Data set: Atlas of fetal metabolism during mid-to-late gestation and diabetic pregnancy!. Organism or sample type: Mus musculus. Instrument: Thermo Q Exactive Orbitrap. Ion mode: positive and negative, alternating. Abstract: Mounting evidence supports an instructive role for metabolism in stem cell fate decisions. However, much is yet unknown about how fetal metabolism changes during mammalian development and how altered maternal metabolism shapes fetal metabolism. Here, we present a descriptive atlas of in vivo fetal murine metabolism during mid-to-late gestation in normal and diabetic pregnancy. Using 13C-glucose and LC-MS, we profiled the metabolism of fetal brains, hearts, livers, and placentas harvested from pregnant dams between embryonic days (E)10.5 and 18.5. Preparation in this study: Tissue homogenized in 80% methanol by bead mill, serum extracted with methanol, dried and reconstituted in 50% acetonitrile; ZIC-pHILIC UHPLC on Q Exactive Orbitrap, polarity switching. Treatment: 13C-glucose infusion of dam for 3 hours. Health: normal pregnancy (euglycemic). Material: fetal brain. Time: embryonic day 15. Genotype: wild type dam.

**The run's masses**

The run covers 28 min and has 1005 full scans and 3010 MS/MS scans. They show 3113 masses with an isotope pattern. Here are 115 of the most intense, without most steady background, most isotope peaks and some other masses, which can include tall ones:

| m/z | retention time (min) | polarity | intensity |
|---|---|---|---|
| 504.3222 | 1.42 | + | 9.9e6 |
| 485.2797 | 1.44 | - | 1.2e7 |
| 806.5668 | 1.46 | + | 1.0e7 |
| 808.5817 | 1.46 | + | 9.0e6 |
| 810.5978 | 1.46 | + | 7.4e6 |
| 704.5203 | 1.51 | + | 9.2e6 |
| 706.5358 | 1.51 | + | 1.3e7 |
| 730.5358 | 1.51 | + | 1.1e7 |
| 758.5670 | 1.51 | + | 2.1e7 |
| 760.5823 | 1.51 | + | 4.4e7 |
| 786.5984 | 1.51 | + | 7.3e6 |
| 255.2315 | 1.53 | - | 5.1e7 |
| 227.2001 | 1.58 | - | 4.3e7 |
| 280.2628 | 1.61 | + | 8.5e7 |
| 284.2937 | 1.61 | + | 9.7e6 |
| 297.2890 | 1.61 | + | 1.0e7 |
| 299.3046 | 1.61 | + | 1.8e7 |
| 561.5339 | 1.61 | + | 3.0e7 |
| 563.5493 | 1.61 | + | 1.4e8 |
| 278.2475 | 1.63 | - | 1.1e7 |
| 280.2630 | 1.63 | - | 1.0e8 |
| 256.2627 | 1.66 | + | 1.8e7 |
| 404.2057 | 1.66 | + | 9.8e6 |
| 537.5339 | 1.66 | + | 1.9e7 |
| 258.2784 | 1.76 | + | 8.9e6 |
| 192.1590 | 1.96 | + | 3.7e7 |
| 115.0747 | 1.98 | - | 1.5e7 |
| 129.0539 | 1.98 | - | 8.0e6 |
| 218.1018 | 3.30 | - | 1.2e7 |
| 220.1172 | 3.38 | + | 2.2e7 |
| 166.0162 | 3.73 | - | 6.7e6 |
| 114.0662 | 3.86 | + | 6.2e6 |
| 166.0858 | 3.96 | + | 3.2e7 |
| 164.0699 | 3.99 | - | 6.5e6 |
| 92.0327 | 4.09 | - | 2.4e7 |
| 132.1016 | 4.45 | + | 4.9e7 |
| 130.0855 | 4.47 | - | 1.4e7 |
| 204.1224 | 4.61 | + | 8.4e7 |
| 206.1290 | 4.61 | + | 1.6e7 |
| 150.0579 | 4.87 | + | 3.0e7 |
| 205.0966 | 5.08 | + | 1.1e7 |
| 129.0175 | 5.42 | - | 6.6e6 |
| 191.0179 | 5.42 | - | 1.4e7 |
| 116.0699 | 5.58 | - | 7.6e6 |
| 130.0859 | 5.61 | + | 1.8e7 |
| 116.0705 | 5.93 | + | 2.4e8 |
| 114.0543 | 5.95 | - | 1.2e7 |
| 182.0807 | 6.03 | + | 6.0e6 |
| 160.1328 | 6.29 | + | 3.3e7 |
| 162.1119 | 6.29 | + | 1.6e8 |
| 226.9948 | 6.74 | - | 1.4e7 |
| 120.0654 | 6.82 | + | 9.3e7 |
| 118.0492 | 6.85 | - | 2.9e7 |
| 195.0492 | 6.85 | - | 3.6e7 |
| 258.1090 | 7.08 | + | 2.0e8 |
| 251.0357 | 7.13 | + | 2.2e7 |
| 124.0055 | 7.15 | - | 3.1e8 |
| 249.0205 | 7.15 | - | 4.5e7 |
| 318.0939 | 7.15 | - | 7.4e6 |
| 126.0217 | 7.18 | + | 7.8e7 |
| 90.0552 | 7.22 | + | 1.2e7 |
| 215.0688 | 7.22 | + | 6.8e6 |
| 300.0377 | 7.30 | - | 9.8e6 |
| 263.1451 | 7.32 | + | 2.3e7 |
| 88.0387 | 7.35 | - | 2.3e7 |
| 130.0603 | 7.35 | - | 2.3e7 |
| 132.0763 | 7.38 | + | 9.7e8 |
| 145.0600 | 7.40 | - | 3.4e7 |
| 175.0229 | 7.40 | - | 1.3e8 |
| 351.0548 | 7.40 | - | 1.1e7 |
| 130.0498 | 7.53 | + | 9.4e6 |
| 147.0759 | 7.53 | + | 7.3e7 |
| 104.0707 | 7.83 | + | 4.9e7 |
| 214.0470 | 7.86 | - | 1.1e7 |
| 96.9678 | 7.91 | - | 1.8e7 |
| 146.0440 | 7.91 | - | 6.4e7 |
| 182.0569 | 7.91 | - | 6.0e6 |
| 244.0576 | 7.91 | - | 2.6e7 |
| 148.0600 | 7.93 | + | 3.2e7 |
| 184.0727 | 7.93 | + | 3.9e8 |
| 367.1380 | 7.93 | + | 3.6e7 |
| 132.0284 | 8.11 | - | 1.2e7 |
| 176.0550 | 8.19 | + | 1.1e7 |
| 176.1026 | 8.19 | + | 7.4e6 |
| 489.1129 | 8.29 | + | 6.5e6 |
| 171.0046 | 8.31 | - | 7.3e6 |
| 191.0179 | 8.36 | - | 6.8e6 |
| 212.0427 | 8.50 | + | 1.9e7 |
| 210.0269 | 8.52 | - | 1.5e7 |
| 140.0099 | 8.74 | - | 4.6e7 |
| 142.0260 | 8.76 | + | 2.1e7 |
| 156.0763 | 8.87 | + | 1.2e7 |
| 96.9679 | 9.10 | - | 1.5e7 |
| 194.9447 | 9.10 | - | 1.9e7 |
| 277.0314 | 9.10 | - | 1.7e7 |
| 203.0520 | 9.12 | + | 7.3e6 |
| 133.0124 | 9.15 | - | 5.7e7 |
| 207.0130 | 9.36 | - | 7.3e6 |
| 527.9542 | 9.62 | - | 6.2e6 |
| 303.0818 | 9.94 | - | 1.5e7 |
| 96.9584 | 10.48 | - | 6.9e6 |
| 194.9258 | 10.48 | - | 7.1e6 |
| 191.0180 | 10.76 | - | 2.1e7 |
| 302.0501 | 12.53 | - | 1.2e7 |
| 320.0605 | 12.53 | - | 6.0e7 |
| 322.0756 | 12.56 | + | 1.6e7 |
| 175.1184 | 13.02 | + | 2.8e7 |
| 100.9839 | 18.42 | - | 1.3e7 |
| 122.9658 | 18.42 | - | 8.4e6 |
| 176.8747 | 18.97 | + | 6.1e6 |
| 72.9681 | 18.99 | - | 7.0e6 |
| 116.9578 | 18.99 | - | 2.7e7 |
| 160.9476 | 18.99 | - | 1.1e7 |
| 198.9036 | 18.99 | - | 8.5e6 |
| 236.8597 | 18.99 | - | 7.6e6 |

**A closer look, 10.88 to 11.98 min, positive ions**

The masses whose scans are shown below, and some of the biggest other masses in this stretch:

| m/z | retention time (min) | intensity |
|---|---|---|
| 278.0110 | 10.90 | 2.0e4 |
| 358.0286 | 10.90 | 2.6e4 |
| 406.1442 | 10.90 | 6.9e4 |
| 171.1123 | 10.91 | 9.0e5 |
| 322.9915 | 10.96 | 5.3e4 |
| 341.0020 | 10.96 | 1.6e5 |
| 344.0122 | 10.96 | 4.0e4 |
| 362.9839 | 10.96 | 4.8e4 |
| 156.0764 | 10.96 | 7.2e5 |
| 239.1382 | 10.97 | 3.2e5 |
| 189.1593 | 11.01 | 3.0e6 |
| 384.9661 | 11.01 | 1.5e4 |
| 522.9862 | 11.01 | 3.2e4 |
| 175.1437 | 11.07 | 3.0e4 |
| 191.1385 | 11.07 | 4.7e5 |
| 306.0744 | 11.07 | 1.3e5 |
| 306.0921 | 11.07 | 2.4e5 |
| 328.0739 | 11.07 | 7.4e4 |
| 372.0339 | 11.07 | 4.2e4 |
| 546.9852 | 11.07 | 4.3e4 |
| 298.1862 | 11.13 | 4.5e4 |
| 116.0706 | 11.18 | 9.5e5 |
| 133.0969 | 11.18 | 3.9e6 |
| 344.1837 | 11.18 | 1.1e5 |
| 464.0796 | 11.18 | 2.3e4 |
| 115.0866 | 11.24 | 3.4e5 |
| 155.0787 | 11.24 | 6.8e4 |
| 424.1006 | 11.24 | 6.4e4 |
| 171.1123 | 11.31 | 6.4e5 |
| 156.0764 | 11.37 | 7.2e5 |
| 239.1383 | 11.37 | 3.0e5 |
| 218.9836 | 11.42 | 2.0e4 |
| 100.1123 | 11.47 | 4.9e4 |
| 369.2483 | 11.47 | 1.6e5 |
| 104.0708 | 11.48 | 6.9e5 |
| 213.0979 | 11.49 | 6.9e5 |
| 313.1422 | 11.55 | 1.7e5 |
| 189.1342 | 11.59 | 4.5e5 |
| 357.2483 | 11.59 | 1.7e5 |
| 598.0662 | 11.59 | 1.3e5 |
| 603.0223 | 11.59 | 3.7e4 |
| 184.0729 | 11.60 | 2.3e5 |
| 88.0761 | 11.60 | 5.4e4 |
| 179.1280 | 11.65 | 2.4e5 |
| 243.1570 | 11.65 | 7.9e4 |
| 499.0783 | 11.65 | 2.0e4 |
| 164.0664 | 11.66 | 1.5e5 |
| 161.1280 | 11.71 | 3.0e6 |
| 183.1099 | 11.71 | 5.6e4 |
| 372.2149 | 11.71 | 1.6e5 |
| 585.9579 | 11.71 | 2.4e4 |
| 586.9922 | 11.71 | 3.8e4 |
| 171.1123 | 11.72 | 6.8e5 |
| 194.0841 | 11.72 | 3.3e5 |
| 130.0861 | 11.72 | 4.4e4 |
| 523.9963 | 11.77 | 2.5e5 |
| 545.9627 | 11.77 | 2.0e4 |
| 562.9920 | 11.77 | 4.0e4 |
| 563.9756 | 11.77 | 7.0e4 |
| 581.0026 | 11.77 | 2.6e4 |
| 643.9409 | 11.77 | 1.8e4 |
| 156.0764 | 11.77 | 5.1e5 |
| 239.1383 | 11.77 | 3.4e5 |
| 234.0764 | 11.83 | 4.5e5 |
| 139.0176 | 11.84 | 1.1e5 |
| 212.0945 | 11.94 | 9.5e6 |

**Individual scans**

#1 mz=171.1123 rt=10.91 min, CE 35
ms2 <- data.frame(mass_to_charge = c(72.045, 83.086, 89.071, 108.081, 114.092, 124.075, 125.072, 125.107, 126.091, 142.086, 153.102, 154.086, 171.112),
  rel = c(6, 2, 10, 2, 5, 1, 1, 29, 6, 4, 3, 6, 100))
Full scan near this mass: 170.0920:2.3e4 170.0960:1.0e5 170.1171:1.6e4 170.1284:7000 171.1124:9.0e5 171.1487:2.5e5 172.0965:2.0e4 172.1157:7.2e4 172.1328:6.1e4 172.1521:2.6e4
Composition C8H15N2O2+; not identified further. Confidence 0.99.
Assigned peaks:
72.045 = C3H6NO+ (C5H9NO lost)
83.086 = C6H11+ (C2H4N2O2 lost)
89.071 = C3H9N2O+ (C5H6O lost)
108.081 = C7H10N+ (CH5NO2 lost)
114.092 = C6H12NO+ (C2H3NO lost)
125.107 = C7H13N2+ (CH2O2 lost)
126.091 = C7H12NO+ (CH3NO lost)
142.086 = C7H12NO2+ (CH3N lost)
153.102 = C8H13N2O+ (H2O lost)
154.086 = C8H12NO2+ (NH3 lost)
171.112 = C8H15N2O2+ (precursor)
Possible structures for C8H14N2O2 [M+H]+ (probability):
1,5-diazecane-2,6-dione, O=C1CCCCNC(=O)CCN1: 0.10
something else: 0.90

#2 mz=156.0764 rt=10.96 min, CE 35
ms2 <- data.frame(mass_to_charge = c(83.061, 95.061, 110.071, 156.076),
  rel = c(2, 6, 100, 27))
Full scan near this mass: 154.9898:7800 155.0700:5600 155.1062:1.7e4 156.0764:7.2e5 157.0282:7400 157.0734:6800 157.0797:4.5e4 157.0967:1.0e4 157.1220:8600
Best structure, with high confidence: histidine, NC(Cc1c[nH]cn1)C(=O)O (C6H9N3O2, [M+H]+). Confidence 0.91. Class: Carboxylic acids and derivatives.
Assigned peaks:
95.061 = C5H7N2+ (CH3NO2 lost)
110.071 = C5H8N3+ histidine immonium
156.076 = C6H10N3O2+ (precursor)
Possible structures for C6H9N3O2 [M+H]+ (probability):
histidine, NC(Cc1c[nH]cn1)C(=O)O: 0.91
something else: 0.09

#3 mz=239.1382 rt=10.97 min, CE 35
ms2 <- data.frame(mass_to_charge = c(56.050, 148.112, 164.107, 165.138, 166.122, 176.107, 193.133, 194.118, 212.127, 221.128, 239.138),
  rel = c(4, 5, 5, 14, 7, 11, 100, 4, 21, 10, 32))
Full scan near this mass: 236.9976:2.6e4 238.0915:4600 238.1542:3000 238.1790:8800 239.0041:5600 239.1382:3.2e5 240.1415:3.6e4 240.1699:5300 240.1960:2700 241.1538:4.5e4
Composition C12H19N2O3+; not identified further. Confidence 0.98. Class: Carboxylic acids and derivatives.
Assigned peaks:
148.112 = C10H14N+ (C2H5NO3 lost)
164.107 = C10H14NO+ (C2H5NO2 lost)
165.138 = C10H17N2+ (C2H2O3 lost)
166.122 = C10H16NO+ (C2H3NO2 lost)
176.107 = C11H14NO+ (CH5NO2 lost)
193.133 = C11H17N2O+ (CH2O2 lost)
194.118 = C11H16NO2+ (CH3NO lost)
212.127 = C11H18NO3+ (HCN lost)
221.128 = C12H17N2O2+ (H2O lost)
239.138 = C12H19N2O3+ (precursor)
Possible structures for C12H18N2O3 [M+H]+ (probability):
O=C(O)C1C2CNCC(C2)C2CCCC(=O)N21: 0.04
2-amino-6-(2-formyl-5-methylpyrrol-1-yl)hexanoic acid, Cc1ccc(C=O)n1CCCCC(N)C(=O)O (in silico): 0.04
O=C(O)C1CC2(CN1)CC1(CCCC1)NC2=O: 0.03
something else: 0.89

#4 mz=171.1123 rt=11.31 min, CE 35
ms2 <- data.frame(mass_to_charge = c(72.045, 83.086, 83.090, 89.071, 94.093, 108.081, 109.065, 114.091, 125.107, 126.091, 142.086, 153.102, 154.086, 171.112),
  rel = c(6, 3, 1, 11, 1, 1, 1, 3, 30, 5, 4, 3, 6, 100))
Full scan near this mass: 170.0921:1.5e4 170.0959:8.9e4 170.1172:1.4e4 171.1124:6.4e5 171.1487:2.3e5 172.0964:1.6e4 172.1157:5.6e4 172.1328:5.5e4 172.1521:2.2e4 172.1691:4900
Composition C8H15N2O2+; not identified further. Confidence 0.99.
Assigned peaks:
72.045 = C3H6NO+ (C5H9NO lost)
83.086 = C6H11+ (C2H4N2O2 lost)
89.071 = C3H9N2O+ (C5H6O lost)
108.081 = C7H10N+ (CH5NO2 lost)
114.091 = C6H12NO+ (C2H3NO lost)
125.107 = C7H13N2+ (CH2O2 lost)
126.091 = C7H12NO+ (CH3NO lost)
142.086 = C7H12NO2+ (CH3N lost)
153.102 = C8H13N2O+ (H2O lost)
154.086 = C8H12NO2+ (NH3 lost)
171.112 = C8H15N2O2+ (precursor)
Possible structures for C8H14N2O2 [M+H]+ (probability):
1,5-diazecane-2,6-dione, O=C1CCCCNC(=O)CCN1: 0.10
something else: 0.90

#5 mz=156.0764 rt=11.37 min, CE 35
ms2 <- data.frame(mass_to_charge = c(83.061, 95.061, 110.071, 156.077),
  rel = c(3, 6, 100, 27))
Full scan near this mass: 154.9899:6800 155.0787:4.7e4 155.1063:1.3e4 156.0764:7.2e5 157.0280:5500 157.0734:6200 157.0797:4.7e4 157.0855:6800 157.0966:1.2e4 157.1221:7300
Best structure, with high confidence: histidine, NC(Cc1c[nH]cn1)C(=O)O (C6H9N3O2, [M+H]+). Confidence 0.91. Class: Carboxylic acids and derivatives.
Assigned peaks:
95.061 = C5H7N2+ (CH3NO2 lost)
110.071 = C5H8N3+ histidine immonium
156.077 = C6H10N3O2+ (precursor)
Possible structures for C6H9N3O2 [M+H]+ (probability):
histidine, NC(Cc1c[nH]cn1)C(=O)O: 0.91
something else: 0.09

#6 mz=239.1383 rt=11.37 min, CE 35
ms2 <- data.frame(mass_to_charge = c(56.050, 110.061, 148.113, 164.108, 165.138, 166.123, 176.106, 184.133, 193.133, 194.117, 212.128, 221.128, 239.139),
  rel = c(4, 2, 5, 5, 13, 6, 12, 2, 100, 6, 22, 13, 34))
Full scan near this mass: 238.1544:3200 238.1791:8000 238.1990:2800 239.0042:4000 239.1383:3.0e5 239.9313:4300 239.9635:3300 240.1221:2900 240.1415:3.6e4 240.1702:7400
Composition C12H19N2O3+; not identified further. Confidence 0.98. Class: Carboxylic acids and derivatives.
Assigned peaks:
148.113 = C10H14N+ (C2H5NO3 lost)
164.108 = C10H14NO+ (C2H5NO2 lost)
165.138 = C10H17N2+ (C2H2O3 lost)
166.123 = C10H16NO+ (C2H3NO2 lost)
176.106 = C11H14NO+ (CH5NO2 lost)
193.133 = C11H17N2O+ (CH2O2 lost)
194.117 = C11H16NO2+ (CH3NO lost)
212.128 = C11H18NO3+ (HCN lost)
221.128 = C12H17N2O2+ (H2O lost)
239.139 = C12H19N2O3+ (precursor)
Possible structures for C12H18N2O3 [M+H]+ (probability):
O=C(O)C1C2CNCC(C2)C2CCCC(=O)N21: 0.04
2-amino-6-(2-formyl-5-methylpyrrol-1-yl)hexanoic acid, Cc1ccc(C=O)n1CCCCC(N)C(=O)O (in silico): 0.04
O=C(O)C1CC2(CN1)CC1(CCCC1)NC2=O: 0.03
something else: 0.89

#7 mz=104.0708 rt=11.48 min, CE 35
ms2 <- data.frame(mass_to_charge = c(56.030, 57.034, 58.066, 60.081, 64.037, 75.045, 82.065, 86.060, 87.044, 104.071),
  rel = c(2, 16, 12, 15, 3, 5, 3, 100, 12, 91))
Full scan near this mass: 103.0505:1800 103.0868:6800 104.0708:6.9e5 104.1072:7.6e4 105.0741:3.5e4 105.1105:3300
Tentatively 3-aminoisobutanoic acid, CC(CN)C(=O)O (C4H9NO2, [M+H]+). Confidence 0.61.
Assigned peaks:
57.034 = C3H5O+ (CH5NO lost)
58.066 = C3H8N+ (CH2O2 lost)
60.081 = C3H10N+ (CO2 lost)
75.045 = C3H7O2+ (CH3N lost)
86.060 = C4H8NO+ (H2O lost)
87.044 = C4H7O2+ (NH3 lost)
104.071 = C4H10NO2+ (precursor)
Possible structures for C4H9NO2 [M+H]+ (probability):
3-aminoisobutanoic acid, CC(CN)C(=O)O: 0.61
something else: 0.39

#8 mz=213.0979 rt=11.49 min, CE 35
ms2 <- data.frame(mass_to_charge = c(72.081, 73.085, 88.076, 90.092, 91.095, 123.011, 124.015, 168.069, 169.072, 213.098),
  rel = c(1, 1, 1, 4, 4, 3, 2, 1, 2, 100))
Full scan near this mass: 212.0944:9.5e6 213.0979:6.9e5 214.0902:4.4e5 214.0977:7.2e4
Composition C7H18NO4S+; not identified further. What was isolated is the M+1 isotope of that ion.

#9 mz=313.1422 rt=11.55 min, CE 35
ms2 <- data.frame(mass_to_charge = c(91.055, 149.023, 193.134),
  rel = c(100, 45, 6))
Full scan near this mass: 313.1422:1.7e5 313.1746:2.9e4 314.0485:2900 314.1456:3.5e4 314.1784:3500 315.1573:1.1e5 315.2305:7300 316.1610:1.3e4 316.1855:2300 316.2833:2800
[M+H]+ of C19H20O4; probably Benzyl butyl phthalate, CCCCOC(=O)c1ccccc1C(=O)OCc1ccccc1 or a near isomer. Confidence 0.86. Class: Benzene and substituted derivatives.
Assigned peaks:
91.055 = C7H7+
149.023 = C8H5O3+

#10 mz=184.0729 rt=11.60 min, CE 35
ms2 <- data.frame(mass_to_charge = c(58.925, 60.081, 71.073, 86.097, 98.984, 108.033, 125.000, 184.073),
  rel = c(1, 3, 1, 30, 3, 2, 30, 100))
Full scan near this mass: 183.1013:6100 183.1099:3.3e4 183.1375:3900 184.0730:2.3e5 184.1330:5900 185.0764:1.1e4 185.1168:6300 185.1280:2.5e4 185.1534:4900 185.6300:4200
Composition C5H15NO4P+; not identified further. Confidence 1.00.
Assigned peaks:
60.081 = C3H10N+
86.097 = C5H12N+ (H3PO4 lost)
98.984 = H4O4P+ (C5H11N lost)
125.000 = C2H6O4P+ (C3H9N lost)
184.073 = C5H15NO4P+ (precursor)

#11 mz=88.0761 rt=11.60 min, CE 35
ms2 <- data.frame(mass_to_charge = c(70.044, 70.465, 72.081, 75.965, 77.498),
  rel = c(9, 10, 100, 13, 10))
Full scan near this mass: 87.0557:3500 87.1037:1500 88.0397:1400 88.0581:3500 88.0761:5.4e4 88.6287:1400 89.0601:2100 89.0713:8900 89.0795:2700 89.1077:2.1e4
Composition C4H10NO+; not identified further. A better scan would help confirm this.

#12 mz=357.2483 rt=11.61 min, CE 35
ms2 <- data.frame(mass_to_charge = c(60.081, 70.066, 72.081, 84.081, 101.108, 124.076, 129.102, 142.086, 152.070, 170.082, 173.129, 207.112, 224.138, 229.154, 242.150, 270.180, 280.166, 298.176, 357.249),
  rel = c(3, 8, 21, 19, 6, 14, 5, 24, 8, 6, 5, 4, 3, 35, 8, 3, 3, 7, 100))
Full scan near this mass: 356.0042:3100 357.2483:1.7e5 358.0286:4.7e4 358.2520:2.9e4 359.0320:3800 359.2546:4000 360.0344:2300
Ion formula probably C17H33N4O4+. The call may need more than this one scan. Confidence 0.79.
Assigned peaks:
60.081 = C3H10N+
70.066 = C4H8N+
72.081 = C4H10N+
84.081 = C5H10N+
101.108 = C5H13N2+
124.076 = C7H10NO+
129.102 = C6H13N2O+
142.086 = C7H12NO2+
152.070 = C8H10NO2+
170.082 = C8H12NO3+
173.129 = C8H17N2O2+
224.138 = C11H18N3O2+
229.154 = C11H21N2O3+
242.150 = C11H20N3O3+
270.180 = C13H24N3O3+ (C4H9NO lost)
280.166 = C14H22N3O3+
298.176 = C14H24N3O4+ (C3H9N lost)
357.249 = C17H33N4O4+ (precursor)

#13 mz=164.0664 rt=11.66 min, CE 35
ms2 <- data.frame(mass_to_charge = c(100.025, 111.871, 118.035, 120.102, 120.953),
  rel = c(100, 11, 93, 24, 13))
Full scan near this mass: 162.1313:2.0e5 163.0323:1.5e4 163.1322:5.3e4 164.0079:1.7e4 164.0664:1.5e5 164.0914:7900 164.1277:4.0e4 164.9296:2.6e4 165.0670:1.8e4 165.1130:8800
Reads as magnesium adduct ion (MgC6H10N3O+). A better scan would help confirm this. Confidence 0.88.

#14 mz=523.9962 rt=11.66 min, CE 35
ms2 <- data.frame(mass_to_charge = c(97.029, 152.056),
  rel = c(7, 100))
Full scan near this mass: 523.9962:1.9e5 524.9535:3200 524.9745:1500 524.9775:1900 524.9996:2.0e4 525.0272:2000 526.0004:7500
Tentatively Guanosine triphosphate, Nc1nc2c(ncn2C2OC(COP(=O)(O)OP(=O)(O)OP(=O)(O)O)C(O)C2O)c(=O)[nH]1 (C10H16N5O14P3, [M+H]+). Confidence 0.64. Class: Purine nucleotides.
Assigned peaks:
97.029 = C5H5O2+
Possible structures for C10H16N5O14P3 [M+H]+ (probability):
Guanosine triphosphate, Nc1nc2c(ncn2C2OC(COP(=O)(O)OP(=O)(O)OP(=O)(O)O)C(O)C2O)c(=O)[nH]1: 0.64
N=c1nc(O)c2ncn(C3OC(COP(=O)(O)OP(=O)(O)O)C(OP(=O)(O)O)C3O)c2[nH]1: 0.05
8-hydroxy-ATP, Nc1ncnc2c1nc(O)n2C1OC(COP(=O)(O)OP(=O)(O)OP(=O)(O)O)C(O)C1O: 0.05
something else: 0.26

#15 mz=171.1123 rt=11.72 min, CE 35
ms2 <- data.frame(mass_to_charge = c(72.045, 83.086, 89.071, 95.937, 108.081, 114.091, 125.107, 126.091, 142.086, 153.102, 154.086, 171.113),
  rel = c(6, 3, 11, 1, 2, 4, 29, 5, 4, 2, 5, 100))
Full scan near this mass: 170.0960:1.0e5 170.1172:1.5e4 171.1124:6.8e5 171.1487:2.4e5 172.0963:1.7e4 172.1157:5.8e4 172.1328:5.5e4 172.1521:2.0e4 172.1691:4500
Composition C8H15N2O2+; not identified further. Confidence 0.99.
Assigned peaks:
72.045 = C3H6NO+ (C5H9NO lost)
83.086 = C6H11+ (C2H4N2O2 lost)
89.071 = C3H9N2O+ (C5H6O lost)
108.081 = C7H10N+ (CH5NO2 lost)
114.091 = C6H12NO+ (C2H3NO lost)
125.107 = C7H13N2+ (CH2O2 lost)
126.091 = C7H12NO+ (CH3NO lost)
142.086 = C7H12NO2+ (CH3N lost)
153.102 = C8H13N2O+ (H2O lost)
154.086 = C8H12NO2+ (NH3 lost)
171.113 = C8H15N2O2+ (precursor)
Possible structures for C8H14N2O2 [M+H]+ (probability):
1,5-diazecane-2,6-dione, O=C1CCCCNC(=O)CCN1: 0.10
something else: 0.90

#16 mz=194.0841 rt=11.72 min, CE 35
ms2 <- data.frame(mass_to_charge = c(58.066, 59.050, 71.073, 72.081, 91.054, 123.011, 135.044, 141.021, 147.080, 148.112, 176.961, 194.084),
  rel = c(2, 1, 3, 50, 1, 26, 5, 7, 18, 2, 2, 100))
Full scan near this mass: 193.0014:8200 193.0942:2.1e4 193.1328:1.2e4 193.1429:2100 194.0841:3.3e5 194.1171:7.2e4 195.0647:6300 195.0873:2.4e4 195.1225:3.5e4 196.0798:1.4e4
Ion formula probably C7H16NO3S+. Confidence 0.77.
Assigned peaks:
72.081 = C4H10N+
123.011 = C3H7O3S+ (C4H9N lost)
194.084 = C7H16NO3S+ (precursor)

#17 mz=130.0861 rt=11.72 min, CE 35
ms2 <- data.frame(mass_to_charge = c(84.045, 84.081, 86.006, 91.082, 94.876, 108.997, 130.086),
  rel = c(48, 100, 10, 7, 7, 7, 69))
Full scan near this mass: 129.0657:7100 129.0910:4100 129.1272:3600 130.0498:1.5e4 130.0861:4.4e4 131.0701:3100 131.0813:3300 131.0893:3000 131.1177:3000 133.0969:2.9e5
Composition C6H12NO2+; not identified further. Confidence 0.99.
Assigned peaks:
84.045 = C4H6NO+ (C2H6O lost)
84.081 = C5H10N+ (CH2O2 lost)
130.086 = C6H12NO2+ (precursor)

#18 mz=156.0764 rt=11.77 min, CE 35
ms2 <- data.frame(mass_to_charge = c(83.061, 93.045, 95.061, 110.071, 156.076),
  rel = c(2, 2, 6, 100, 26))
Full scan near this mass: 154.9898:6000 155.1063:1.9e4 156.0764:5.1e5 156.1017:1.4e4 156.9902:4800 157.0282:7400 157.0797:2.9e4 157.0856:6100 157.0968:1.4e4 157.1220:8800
Best structure, with high confidence: histidine, NC(Cc1c[nH]cn1)C(=O)O (C6H9N3O2, [M+H]+). Confidence 0.91. Class: Carboxylic acids and derivatives.
Assigned peaks:
95.061 = C5H7N2+ (CH3NO2 lost)
110.071 = C5H8N3+ histidine immonium
156.076 = C6H10N3O2+ (precursor)
Possible structures for C6H9N3O2 [M+H]+ (probability):
histidine, NC(Cc1c[nH]cn1)C(=O)O: 0.91
something else: 0.09

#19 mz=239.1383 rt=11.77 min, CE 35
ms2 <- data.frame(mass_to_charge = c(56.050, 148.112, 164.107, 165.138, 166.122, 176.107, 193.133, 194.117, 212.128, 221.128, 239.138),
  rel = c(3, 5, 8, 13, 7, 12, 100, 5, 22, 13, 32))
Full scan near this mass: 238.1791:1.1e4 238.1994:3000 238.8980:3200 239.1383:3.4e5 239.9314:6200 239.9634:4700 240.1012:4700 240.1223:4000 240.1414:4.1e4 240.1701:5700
Composition C12H19N2O3+; not identified further. Confidence 0.98. Class: Carboxylic acids and derivatives.
Assigned peaks:
148.112 = C10H14N+ (C2H5NO3 lost)
164.107 = C10H14NO+ (C2H5NO2 lost)
165.138 = C10H17N2+ (C2H2O3 lost)
166.122 = C10H16NO+ (C2H3NO2 lost)
176.107 = C11H14NO+ (CH5NO2 lost)
193.133 = C11H17N2O+ (CH2O2 lost)
194.117 = C11H16NO2+ (CH3NO lost)
212.128 = C11H18NO3+ (HCN lost)
221.128 = C12H17N2O2+ (H2O lost)
239.138 = C12H19N2O3+ (precursor)
Possible structures for C12H18N2O3 [M+H]+ (probability):
O=C(O)C1C2CNCC(C2)C2CCCC(=O)N21: 0.04
2-amino-6-(2-formyl-5-methylpyrrol-1-yl)hexanoic acid, Cc1ccc(C=O)n1CCCCC(N)C(=O)O (in silico): 0.04
O=C(O)C1CC2(CN1)CC1(CCCC1)NC2=O: 0.03
something else: 0.89

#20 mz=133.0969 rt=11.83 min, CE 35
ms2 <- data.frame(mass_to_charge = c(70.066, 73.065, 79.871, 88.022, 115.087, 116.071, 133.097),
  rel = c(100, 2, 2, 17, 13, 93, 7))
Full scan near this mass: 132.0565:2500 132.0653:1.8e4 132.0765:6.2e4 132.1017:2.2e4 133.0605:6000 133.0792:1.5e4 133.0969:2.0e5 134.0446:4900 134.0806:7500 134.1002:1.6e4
[M+H]+ of C5H12N2O2, probably Ornithine, NCCCC(N)C(=O)O. Confidence 0.82. Class: Carboxylic acids and derivatives.
Assigned peaks:
70.066 = C4H8N+ (CH5NO2 lost)
115.087 = C5H11N2O+ (H2O lost)
116.071 = C5H10NO2+ (NH3 lost)
133.097 = C5H13N2O2+ (precursor)
Possible structures for C5H12N2O2 [M+H]+ (probability):
Ornithine, NCCCC(N)C(=O)O: 0.82
something else: 0.18

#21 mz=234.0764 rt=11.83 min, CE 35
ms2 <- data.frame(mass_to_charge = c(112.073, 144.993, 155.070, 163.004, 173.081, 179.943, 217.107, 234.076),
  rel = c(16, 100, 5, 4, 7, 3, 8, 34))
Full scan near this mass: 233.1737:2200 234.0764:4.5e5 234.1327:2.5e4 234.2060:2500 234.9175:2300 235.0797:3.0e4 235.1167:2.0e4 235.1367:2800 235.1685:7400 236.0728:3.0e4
Tentatively C[N+](C)(CCO)CCCS(=O)(=O)[O-] (C7H17NO4S, [M+Na]+). Confidence 0.54. Class: Organic sulfonic acids and derivatives. A better scan would help confirm this.
Assigned peaks:
112.073 = C4H11NNaO+
144.993 = C3H6NaO3S+ (C4H11NO lost)
163.004 = C3H8NaO4S+ (C4H9N lost)
234.076 = C7H17NNaO4S+ (precursor)
Possible structures for C7H17NO4S [M+Na]+ (probability):
C[N+](C)(CCO)CCCS(=O)(=O)[O-]: 0.54
something else: 0.46

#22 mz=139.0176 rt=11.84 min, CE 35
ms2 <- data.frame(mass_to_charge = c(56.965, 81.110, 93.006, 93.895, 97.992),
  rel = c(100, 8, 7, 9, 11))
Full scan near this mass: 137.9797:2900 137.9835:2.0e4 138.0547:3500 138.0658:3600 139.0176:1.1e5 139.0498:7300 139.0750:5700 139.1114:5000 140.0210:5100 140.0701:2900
Reads as calcium adduct ion (CaC4H7N2O+). A better scan would help confirm this. Confidence 0.90.

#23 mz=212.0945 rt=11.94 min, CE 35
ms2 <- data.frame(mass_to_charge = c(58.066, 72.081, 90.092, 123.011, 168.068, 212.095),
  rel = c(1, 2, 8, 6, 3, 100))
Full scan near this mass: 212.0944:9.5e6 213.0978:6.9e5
Composition C7H18NO4S+; not identified further. Confidence 1.00. Class: Organic sulfonic acids and derivatives.
Assigned peaks:
58.066 = C3H8N+
72.081 = C4H10N+
90.092 = C4H12NO+
123.011 = C3H7O3S+ (C4H11NO lost)
168.068 = C5H14NO3S+ (C2H4O lost)
212.095 = C7H18NO4S+ (precursor)

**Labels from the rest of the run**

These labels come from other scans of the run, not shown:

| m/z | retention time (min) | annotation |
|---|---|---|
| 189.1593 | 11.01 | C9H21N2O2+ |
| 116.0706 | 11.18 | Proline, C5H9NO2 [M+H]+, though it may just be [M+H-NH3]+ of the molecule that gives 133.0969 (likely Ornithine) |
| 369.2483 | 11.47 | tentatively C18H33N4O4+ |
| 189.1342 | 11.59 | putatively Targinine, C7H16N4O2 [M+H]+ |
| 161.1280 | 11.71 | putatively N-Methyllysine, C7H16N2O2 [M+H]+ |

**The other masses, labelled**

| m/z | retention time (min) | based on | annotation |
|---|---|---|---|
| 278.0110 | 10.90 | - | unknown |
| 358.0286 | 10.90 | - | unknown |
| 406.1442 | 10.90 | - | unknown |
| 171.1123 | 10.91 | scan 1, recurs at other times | C8H15N2O2+ (perhaps background, or a peak's tail) |
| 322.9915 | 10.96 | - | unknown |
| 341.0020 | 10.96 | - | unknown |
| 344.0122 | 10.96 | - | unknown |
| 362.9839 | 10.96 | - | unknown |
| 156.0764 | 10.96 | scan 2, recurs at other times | histidine, C6H9N3O2 [M+H]+ (perhaps background, or a peak's tail) |
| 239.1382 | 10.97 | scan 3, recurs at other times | C12H19N2O3+ (perhaps background, or a peak's tail) |
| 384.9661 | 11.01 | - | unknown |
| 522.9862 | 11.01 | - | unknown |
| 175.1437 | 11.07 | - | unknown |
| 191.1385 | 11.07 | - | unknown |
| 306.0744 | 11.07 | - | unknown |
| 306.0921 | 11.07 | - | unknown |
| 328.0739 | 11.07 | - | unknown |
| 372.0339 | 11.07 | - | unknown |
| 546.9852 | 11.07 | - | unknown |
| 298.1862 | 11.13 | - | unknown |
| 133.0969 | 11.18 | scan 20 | likely Ornithine, C5H12N2O2 [M+H]+ |
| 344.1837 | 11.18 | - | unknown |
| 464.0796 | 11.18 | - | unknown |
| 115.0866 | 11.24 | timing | probably [M+H-H2O]+ of the molecule that gives 133.0969 (likely Ornithine) |
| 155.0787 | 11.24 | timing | probably [M+Na]+ of the molecule that gives 133.0969 (likely Ornithine) |
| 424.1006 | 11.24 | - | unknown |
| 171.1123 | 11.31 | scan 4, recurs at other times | C8H15N2O2+ (perhaps background, or a peak's tail) |
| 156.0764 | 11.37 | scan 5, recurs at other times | histidine, C6H9N3O2 [M+H]+ (perhaps background, or a peak's tail) |
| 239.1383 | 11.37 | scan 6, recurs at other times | C12H19N2O3+ (perhaps background, or a peak's tail) |
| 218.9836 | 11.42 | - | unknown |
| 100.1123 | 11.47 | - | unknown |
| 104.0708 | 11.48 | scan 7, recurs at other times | tentatively 3-aminoisobutanoic acid, C4H9NO2 [M+H]+ (perhaps background, or a peak's tail) |
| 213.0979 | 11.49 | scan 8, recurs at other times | perhaps an isotope peak of C7H18NO4S+ (perhaps background, or a peak's tail) |
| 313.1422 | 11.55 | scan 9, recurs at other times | likely Benzyl butyl phthalate or an isomer, C19H20O4 [M+H]+, usually a lab contaminant (perhaps background, or a peak's tail) |
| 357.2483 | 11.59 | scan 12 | tentatively C17H33N4O4+ |
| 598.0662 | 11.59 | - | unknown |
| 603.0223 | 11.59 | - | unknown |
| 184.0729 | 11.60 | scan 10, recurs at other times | C5H15NO4P+ (perhaps background, or a peak's tail) |
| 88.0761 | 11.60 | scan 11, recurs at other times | probably C4H10NO+ (perhaps background, or a peak's tail) |
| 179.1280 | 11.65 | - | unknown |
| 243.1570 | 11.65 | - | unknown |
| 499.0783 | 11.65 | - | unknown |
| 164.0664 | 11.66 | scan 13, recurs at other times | probably a magnesium adduct ion (perhaps background, or a peak's tail) |
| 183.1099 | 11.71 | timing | probably [M+Na]+ of the molecule that gives 161.1280 (putatively N-Methyllysine) |
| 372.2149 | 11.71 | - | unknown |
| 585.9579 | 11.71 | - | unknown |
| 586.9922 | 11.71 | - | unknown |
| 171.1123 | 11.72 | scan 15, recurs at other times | C8H15N2O2+ (perhaps background, or a peak's tail) |
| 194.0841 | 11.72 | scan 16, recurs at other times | tentatively C7H16NO3S+ (perhaps background, or a peak's tail) |
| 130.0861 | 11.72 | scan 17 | C6H12NO2+ |
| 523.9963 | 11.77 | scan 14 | tentatively Guanosine triphosphate, C10H16N5O14P3 [M+H]+ |
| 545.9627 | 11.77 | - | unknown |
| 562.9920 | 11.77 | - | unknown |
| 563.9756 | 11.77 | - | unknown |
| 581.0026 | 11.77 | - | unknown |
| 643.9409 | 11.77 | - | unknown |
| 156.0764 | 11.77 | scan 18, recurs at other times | histidine, C6H9N3O2 [M+H]+ (perhaps background, or a peak's tail) |
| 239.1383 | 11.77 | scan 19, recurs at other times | C12H19N2O3+ (perhaps background, or a peak's tail) |
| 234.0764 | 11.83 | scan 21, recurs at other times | tentatively C[N+](C)(CCO)CCCS(=O)(=O)[O-], C7H17NO4S [M+Na]+, usually a lab contaminant (perhaps background, or a peak's tail) |
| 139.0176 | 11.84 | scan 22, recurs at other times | probably a calcium adduct ion (perhaps background, or a peak's tail) |
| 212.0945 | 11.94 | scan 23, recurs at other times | C7H18NO4S+ (perhaps background, or a peak's tail) |

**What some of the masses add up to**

- At 11.18 min, 3 masses probably come from one molecule, likely Ornithine (C5H12N2O2): 133.0969 [M+H]+, 155.0787 [M+Na]+ and 115.0866 [M+H-H2O]+.
- At 11.71 min, 2 masses probably come from one molecule, putatively N-Methyllysine (C7H16N2O2): 161.1280 [M+H]+ and 183.1099 [M+Na]+.